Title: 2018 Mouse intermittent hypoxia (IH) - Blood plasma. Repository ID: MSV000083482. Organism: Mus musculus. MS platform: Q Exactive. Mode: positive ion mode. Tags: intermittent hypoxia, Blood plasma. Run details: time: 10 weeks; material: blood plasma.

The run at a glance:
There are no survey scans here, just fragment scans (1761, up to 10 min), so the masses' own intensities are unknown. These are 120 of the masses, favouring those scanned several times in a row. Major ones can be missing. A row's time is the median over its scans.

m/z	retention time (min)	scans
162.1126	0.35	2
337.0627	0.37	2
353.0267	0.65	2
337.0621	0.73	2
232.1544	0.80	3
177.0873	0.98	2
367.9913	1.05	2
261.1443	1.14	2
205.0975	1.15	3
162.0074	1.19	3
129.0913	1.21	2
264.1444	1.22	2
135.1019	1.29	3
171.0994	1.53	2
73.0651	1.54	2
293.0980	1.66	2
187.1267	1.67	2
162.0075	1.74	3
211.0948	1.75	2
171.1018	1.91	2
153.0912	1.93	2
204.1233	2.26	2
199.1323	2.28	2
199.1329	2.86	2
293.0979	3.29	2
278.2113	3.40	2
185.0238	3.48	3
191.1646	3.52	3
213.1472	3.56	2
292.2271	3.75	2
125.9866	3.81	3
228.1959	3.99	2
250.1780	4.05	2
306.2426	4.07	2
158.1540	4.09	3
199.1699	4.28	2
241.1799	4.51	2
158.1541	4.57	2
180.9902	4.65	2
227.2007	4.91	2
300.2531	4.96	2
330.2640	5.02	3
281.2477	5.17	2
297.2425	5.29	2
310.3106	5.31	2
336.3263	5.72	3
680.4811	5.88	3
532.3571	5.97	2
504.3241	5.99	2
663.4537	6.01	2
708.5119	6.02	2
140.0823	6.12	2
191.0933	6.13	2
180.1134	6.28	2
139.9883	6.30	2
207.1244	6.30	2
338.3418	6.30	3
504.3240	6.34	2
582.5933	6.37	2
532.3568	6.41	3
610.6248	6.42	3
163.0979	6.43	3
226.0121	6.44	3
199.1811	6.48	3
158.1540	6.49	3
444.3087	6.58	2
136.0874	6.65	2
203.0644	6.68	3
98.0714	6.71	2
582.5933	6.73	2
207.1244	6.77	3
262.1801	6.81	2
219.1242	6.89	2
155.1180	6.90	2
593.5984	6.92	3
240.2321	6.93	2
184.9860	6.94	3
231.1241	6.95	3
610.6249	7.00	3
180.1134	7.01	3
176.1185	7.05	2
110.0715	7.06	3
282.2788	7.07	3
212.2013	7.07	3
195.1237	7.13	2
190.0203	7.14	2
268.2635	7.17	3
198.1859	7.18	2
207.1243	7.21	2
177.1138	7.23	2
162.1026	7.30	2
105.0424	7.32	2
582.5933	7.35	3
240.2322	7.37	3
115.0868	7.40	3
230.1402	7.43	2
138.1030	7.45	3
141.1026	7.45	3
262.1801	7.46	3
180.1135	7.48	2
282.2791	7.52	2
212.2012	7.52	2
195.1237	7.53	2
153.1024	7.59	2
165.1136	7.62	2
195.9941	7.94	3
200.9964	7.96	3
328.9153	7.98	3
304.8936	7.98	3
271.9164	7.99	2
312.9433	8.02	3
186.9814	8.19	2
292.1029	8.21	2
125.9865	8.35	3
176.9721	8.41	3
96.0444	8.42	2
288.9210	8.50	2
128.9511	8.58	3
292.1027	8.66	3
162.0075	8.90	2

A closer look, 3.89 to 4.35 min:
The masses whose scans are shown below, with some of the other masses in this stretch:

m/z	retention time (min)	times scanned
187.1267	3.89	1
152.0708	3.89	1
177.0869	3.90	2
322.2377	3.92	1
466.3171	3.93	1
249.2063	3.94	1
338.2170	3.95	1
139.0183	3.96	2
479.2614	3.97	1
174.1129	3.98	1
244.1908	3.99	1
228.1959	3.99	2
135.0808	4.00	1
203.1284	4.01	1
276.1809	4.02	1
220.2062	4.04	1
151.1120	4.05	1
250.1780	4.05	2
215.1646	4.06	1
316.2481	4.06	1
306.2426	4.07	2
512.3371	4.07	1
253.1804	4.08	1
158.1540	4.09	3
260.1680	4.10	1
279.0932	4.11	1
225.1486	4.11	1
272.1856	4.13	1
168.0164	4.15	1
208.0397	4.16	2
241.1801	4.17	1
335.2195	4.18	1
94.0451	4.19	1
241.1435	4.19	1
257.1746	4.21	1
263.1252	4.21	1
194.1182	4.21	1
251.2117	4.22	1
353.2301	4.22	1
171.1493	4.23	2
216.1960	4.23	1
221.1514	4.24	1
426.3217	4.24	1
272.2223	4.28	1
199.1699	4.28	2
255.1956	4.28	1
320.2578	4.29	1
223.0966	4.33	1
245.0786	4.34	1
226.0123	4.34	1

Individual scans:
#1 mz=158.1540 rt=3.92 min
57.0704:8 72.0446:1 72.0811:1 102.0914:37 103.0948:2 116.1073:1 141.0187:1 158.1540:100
C9H20NO+; most likely C9H19NO as [M+H]+. No structure assigned.
Peak formulas, by exact mass:
- 158.1540 = precursor
- 102.0914 = C5H12NO+ loss of C4H8
- 57.0704 = C4H9+

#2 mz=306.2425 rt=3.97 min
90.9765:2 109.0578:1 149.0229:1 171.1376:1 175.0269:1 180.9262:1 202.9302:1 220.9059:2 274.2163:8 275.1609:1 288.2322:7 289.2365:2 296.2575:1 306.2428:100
Composition C19H32NO2+; not identified further.
Peak formulas, by exact mass:
- 306.2428 = precursor
- 288.2322 = C19H30NO+ loss of H2O
- 274.2163 = C18H28NO+ loss of CH4O
- 171.1376 = C10H19O2+

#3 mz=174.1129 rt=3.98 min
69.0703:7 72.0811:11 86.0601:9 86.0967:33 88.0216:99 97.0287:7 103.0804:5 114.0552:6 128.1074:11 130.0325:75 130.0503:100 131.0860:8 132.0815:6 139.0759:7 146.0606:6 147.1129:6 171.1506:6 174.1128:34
C8H16NO3+; most likely C8H15NO3 as [M+H]+. No structure assigned.

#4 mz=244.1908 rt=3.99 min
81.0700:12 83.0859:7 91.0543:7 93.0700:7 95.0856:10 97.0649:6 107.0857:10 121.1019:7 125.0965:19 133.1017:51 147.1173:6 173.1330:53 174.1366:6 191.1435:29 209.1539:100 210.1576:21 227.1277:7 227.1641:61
C13H26NO3+; most likely C13H22O3 as [M+NH4]+. No structure assigned.
Candidates for C13H22O3 [M+NH4]+, with the chance of each:
- tridecane-2,7,12-trione, CC(=O)CCCCC(=O)CCCCC(C)=O: 0.28
- not listed: 0.72
Peak formulas, by exact mass:
- 227.1641 = C13H23O3+ loss of NH3
- 209.1539 = C13H21O2+ loss of H2O + NH3
- 191.1435 = C13H19O+ loss of 2 H2O + NH3
- 173.1330 = C13H17+
- 147.1173 = C11H15+
- 133.1017 = C10H13+
- 125.0965 = C8H13O+
- 121.1019 = C9H13+
- 107.0857 = C8H11+
- 97.0649 = C6H9O+
- 95.0856 = C7H11+
- 93.0700 = C7H9+
- 91.0543 = C7H7+
- 83.0859 = C6H11+
- 81.0700 = C6H9+

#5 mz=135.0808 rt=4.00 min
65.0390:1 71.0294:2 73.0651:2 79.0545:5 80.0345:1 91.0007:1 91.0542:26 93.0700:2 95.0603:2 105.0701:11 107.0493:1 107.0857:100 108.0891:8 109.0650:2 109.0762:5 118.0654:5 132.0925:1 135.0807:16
C9H11O+; most likely C9H10O as [M+H]+. No structure assigned. Likely class: Benzene and substituted derivatives.
Candidates for C9H10O [M+H]+, with the chance of each:
- 3,4-Dimethylbenzaldehyde, Cc1ccc(C=O)cc1C: 0.15
- 2,4-Dimethylbenzaldehyde, Cc1ccc(C=O)c(C)c1: 0.07
- 3,5-Dimethylbenzaldehyde, Cc1cc(C)cc(C=O)c1: 0.04
- not listed: 0.74
Peak formulas, by exact mass:
- 135.0807 = precursor
- 107.0857 = C8H11+ loss of CO
- 105.0701 = C8H9+ loss of CH2O
- 91.0542 = C7H7+ loss of C2H4O
- 79.0545 = C6H7+ loss of C3H4O

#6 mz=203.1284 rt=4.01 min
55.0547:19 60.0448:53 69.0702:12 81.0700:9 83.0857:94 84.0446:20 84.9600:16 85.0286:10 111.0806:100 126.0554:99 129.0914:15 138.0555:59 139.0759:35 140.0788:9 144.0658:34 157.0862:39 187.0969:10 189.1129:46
C10H19O4+; most likely C10H18O4 as [M+H]+. No structure assigned.
Candidates for C10H18O4 [M+H]+, with the chance of each:
- Dimethyl suberate, COC(=O)CCCCCCC(=O)OC: 0.07
- Sebacic acid, O=C(O)CCCCCCCCC(=O)O: 0.03
- not listed: 0.90
Peak formulas, by exact mass:
- 189.1129 = C9H17O4+ loss of CH2
- 187.0969 = C9H15O4+ loss of CH4
- 157.0862 = C8H13O3+ loss of C2H6O
- 139.0759 = C8H11O2+
- 129.0914 = C7H13O2+ loss of C3H6O2
- 111.0806 = C7H11O+ loss of C3H8O3
- 85.0286 = C4H5O2+
- 83.0857 = C6H11+
- 81.0700 = C6H9+
- 69.0702 = C5H9+
- 55.0547 = C4H7+

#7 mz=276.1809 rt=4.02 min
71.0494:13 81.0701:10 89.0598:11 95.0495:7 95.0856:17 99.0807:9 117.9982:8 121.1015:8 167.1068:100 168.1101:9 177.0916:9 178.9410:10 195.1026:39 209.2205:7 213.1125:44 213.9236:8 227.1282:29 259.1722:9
C13H26NO5+; most likely C13H22O5 as [M+NH4]+. No structure assigned.
Candidates for C13H22O5 [M+NH4]+, with the chance of each:
- dimethyl 4-oxoundecanedioate, COC(=O)CCCCCCC(=O)CCC(=O)OC: 0.43
- dimethyl 6-oxoundecanedioate, COC(=O)CCCCC(=O)CCCCC(=O)OC: 0.09
- dimethyl 5-oxoundecanedioate, COC(=O)CCCCCC(=O)CCCC(=O)OC: 0.06
- dimethyl 2-(4-oxobutyl)heptanedioate, COC(=O)CCCCC(CCCC=O)C(=O)OC: 0.06
- not listed: 0.36
Peak formulas, by exact mass:
- 227.1282 = C12H19O4+
- 213.1125 = C11H17O4+
- 195.1026 = C11H15O3+
- 177.0916 = C11H13O2+
- 167.1068 = C10H15O2+
- 121.1015 = C9H13+
- 99.0807 = C6H11O+
- 95.0856 = C7H11+
- 95.0495 = C6H7O+
- 89.0598 = C4H9O2+
- 81.0701 = C6H9+
- 71.0494 = C4H7O+

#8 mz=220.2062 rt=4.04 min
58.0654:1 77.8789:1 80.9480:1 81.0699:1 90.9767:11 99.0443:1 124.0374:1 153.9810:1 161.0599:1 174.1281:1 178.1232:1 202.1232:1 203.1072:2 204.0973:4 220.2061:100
Fragments with one fitting formula: 81.0699 C6H9+, 58.0654 C3H8N+. No formula scored well. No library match.

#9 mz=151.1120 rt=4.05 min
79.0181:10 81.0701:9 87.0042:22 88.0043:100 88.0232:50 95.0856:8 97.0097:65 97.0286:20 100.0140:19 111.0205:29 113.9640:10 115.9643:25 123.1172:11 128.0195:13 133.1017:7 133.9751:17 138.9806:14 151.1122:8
Tentative composition C10H15O+. A better scan would help confirm this. Much of the strong signal is not assigned to this ion.

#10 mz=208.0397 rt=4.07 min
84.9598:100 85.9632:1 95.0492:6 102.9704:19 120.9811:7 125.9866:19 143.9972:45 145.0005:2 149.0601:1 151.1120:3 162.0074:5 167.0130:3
Reads as calcium adduct ion (CaC7H10N3O2+).

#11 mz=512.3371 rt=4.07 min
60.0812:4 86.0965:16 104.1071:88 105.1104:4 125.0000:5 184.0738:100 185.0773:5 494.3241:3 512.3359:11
A weak lead: LPC 16:0;O, C24H50NO8P, [M+H]+.
Peak formulas, by exact mass:
- 512.3359 = precursor
- 184.0738 = C5H15NO4P+
- 125.0000 = C2H6O4P+
- 104.1071 = C5H14NO+
- 86.0965 = C5H12N+
- 60.0812 = C3H10N+

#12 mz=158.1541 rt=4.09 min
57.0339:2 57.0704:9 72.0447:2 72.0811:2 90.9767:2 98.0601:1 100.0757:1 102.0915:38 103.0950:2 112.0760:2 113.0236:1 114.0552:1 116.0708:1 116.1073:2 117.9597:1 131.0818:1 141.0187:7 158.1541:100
C9H20NO+; most likely C9H19NO as [M+H]+. No structure assigned.
Peak formulas, by exact mass:
- 158.1541 = precursor
- 116.1073 = C6H14NO+ loss of C3H6
- 102.0915 = C5H12NO+ loss of C4H8
- 72.0811 = C4H10N+ loss of C5H10O
- 72.0447 = C3H6NO+ loss of C6H14
- 57.0704 = C4H9+
- 57.0339 = C3H5O+

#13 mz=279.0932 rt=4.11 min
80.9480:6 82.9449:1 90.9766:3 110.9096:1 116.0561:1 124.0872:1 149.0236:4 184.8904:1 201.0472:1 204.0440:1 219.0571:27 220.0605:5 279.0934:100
Tentative composition C18H16OP+. A better scan would help confirm this.

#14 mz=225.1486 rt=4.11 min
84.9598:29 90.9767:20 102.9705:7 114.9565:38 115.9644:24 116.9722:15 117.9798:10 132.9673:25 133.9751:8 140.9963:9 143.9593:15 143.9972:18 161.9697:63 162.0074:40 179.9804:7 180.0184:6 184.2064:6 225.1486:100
Tentative composition C13H21O3+. This spectrum alone may not be enough to confirm it. Much of the strong signal is not assigned to this ion.

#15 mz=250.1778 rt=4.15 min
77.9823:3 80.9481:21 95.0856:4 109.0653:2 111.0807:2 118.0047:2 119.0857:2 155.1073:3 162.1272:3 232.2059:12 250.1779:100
Composition C13H25NNaO2+; not identified further. Another ion of the same compound would help confirm this.

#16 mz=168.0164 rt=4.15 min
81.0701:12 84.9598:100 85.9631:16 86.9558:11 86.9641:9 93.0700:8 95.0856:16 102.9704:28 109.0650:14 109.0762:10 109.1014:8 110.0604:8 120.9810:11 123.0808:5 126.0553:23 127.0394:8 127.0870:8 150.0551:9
No formula scored well. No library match.

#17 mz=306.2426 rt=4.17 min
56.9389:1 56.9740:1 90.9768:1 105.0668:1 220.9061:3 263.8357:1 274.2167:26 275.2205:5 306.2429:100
Composition C19H32NO2+; not identified further.
Peak formulas, by exact mass:
- 306.2429 = precursor
- 274.2167 = C18H28NO+ loss of CH4O

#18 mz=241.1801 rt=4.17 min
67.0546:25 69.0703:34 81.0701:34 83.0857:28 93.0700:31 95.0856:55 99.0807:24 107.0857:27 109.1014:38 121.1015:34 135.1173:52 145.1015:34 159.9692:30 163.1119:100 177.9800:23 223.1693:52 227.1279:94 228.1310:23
Composition C14H25O3+; not identified further.
Peak formulas, by exact mass:
- 223.1693 = C14H23O2+ loss of H2O
- 163.1119 = C11H15O+
- 145.1015 = C11H13+
- 135.1173 = C10H15+
- 121.1015 = C9H13+
- 109.1014 = C8H13+
- 107.0857 = C8H11+
- 99.0807 = C6H11O+
- 95.0856 = C7H11+
- 93.0700 = C7H9+
- 83.0857 = C6H11+
- 81.0701 = C6H9+
- 69.0703 = C5H9+
- 67.0546 = C5H7+

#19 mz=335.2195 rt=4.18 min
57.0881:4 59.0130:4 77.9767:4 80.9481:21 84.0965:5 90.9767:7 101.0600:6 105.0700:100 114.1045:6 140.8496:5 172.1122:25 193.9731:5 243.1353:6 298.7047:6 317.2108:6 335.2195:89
C18H32NaO4+; most likely C18H32O4 as [M+Na]+. No structure assigned. A better scan would help confirm this.
Peak formulas, by exact mass:
- 335.2195 = precursor
- 105.0700 = C8H9+
- 101.0600 = C5H9O2+
- 59.0130 = C2H3O2+

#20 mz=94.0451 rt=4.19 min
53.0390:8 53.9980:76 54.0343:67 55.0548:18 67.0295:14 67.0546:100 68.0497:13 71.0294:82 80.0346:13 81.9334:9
No formula scored well. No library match.

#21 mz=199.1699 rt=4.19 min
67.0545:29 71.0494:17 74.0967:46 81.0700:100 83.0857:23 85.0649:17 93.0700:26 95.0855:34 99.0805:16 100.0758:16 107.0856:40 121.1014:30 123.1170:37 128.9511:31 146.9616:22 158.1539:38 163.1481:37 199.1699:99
C12H23O2+; most likely C12H22O2 as [M+H]+. No structure assigned.
Peak formulas, by exact mass:
- 199.1699 = precursor
- 163.1481 = C12H19+ loss of 2 H2O
- 123.1170 = C9H15+ loss of C3H8O2
- 121.1014 = C9H13+
- 107.0856 = C8H11+
- 99.0805 = C6H11O+
- 95.0855 = C7H11+
- 93.0700 = C7H9+
- 85.0649 = C5H9O+
- 83.0857 = C6H11+
- 81.0700 = C6H9+
- 71.0494 = C4H7O+
- 67.0545 = C5H7+

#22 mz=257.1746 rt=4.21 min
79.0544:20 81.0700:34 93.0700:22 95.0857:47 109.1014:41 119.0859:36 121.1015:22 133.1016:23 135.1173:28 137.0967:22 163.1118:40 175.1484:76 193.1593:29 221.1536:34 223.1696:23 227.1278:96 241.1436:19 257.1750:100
A weak lead: FA 14:2;O2, C14H24O4, [M+H]+.
Peak formulas, by exact mass:
- 257.1750 = precursor
- 241.1436 = C13H21O4+ loss of CH4
- 227.1278 = C12H19O4+ loss of C2H6
- 221.1536 = C14H21O2+ loss of 2 H2O
- 193.1593 = C13H21O+ loss of CH2O2 + H2O
- 175.1484 = C13H19+
- 163.1118 = C11H15O+
- 137.0967 = C9H13O+
- 135.1173 = C10H15+
- 133.1016 = C10H13+
- 121.1015 = C9H13+
- 119.0859 = C9H11+
- 109.1014 = C8H13+
- 95.0857 = C7H11+
- 93.0700 = C7H9+
- 81.0700 = C6H9+
- 79.0544 = C6H7+

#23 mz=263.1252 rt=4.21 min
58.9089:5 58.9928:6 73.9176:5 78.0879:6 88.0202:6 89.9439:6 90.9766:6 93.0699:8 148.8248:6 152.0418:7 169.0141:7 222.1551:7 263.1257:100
Composition C13H20NaO4+; not identified further. Another ion of the same compound would help confirm this.

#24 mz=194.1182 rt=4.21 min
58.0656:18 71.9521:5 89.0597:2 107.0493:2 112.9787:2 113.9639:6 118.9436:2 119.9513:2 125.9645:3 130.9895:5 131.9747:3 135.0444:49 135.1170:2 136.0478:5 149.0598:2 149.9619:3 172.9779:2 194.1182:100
C11H16NO2+; most likely C11H16NO2 as [M]+. No structure assigned.
Candidates for C11H16NO2 [M]+, with the chance of each:
- (4-carboxyphenyl)methyl-trimethylazanium, C[N+](C)(C)Cc1ccc(C(=O)O)cc1: 0.48
- (3-carboxyphenyl)methyl-trimethylazanium, C[N+](C)(C)Cc1cccc(C(=O)O)c1: 0.03
- not listed: 0.49
Peak formulas, by exact mass:
- 194.1182 = precursor
- 135.0444 = C8H7O2+ loss of C3H9N
- 107.0493 = C7H7O+ loss of C4H9NO
- 58.0656 = C3H8N+

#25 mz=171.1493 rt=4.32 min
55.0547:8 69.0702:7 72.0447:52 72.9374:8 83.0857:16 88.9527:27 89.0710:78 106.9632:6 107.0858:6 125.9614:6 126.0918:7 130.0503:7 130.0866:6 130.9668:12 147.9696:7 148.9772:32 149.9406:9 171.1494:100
Composition C9H19N2O+; not identified further.
Candidates for C9H18N2O [M+H]+, with the chance of each:
- 3-Cyclohexyl-1,1-dimethylurea, CN(C)C(=O)NC1CCCCC1: 0.38
- not listed: 0.62
Peak formulas, by exact mass:
- 171.1494 = precursor
- 126.0918 = C7H12NO+ loss of C2H7N
- 107.0858 = C8H11+
- 89.0710 = C3H9N2O+ loss of C6H10
- 83.0857 = C6H11+ loss of C3H8N2O
- 72.0447 = C3H6NO+ loss of C6H13N
- 69.0702 = C5H9+
- 55.0547 = C4H7+

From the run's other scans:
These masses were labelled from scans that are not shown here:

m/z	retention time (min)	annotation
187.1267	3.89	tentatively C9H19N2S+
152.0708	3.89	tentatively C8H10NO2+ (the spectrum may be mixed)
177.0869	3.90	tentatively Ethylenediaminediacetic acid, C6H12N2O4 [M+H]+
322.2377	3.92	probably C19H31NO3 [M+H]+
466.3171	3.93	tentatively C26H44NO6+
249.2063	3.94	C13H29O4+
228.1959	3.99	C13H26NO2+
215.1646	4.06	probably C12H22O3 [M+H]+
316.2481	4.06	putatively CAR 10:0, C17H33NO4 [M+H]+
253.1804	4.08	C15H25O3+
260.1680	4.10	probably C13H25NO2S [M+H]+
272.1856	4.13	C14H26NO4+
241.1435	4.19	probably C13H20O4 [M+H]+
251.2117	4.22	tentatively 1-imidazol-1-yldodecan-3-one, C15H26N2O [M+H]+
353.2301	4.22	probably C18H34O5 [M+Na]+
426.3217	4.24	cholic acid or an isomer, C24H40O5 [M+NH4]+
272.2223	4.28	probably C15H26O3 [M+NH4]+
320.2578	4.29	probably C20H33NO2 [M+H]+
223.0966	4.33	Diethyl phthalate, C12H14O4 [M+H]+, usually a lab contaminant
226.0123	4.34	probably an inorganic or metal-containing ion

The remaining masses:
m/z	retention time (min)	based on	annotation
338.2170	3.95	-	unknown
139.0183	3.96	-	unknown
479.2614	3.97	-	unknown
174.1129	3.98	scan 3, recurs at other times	probably C8H15NO3 [M+H]+ (perhaps background, or a peak's tail)
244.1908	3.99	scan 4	probably C13H22O3 [M+NH4]+
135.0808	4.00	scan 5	probably C9H10O [M+H]+
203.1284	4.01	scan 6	probably C10H18O4 [M+H]+
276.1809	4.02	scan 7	probably C13H22O5 [M+NH4]+
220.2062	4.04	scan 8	unknown
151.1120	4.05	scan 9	tentatively C10H15O+ (the spectrum may be mixed)
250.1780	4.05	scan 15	probably C13H25NNaO2+
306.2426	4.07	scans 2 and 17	C19H32NO2+
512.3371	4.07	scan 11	tentatively LPC 16:0;O, C24H50NO8P [M+H]+
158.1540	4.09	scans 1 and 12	probably C9H19NO [M+H]+
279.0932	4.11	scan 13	tentatively C18H16OP+
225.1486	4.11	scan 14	tentatively C13H21O3+ (the spectrum may be mixed)
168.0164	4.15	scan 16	unknown
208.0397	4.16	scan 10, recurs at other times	probably a calcium adduct ion (perhaps background, or a peak's tail)
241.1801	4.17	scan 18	C14H25O3+
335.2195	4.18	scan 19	probably C18H32O4 [M+Na]+
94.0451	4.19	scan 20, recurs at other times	unknown (perhaps background, or a peak's tail)
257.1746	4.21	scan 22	tentatively FA 14:2;O2, C14H24O4 [M+H]+
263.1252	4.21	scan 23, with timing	probably [M+Na]+ of the molecule that gives 241.1435 (C13H20O4)
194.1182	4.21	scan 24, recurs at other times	probably C11H16NO2 [M]+ (perhaps background, or a peak's tail)
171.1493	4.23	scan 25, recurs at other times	C9H19N2O+ (perhaps background, or a peak's tail)
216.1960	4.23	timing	probably [M+NH4]+ of the molecule that gives 199.1699 (C12H22O2)
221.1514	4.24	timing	probably [M+Na]+ of the molecule that gives 199.1699 (C12H22O2)
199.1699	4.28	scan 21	probably C12H22O2 [M+H]+
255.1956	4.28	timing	probably [M+H]+ of the molecule that gives 272.2223 (C15H26O3)
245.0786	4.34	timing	probably [M+Na]+ of the molecule that gives 223.0966 (Diethyl phthalate), usually a lab contaminant

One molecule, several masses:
- At 4.19 min, 2 masses probably come from one molecule, C13H20O4: 241.1435 [M+H]+ and 263.1252 [M+Na]+.
- At 4.28 min, 2 masses probably come from one molecule, C15H26O3: 272.2223 [M+NH4]+ and 255.1956 [M+H]+.
- At 4.28 min, 3 masses probably come from one molecule, C12H22O2: 199.1699 [M+H]+, 221.1514 [M+Na]+ and 216.1960 [M+NH4]+.
- At 4.33 min, 2 masses probably come from one molecule, Diethyl phthalate (C12H14O4), usually a lab contaminant: 223.0966 [M+H]+ and 245.0786 [M+Na]+.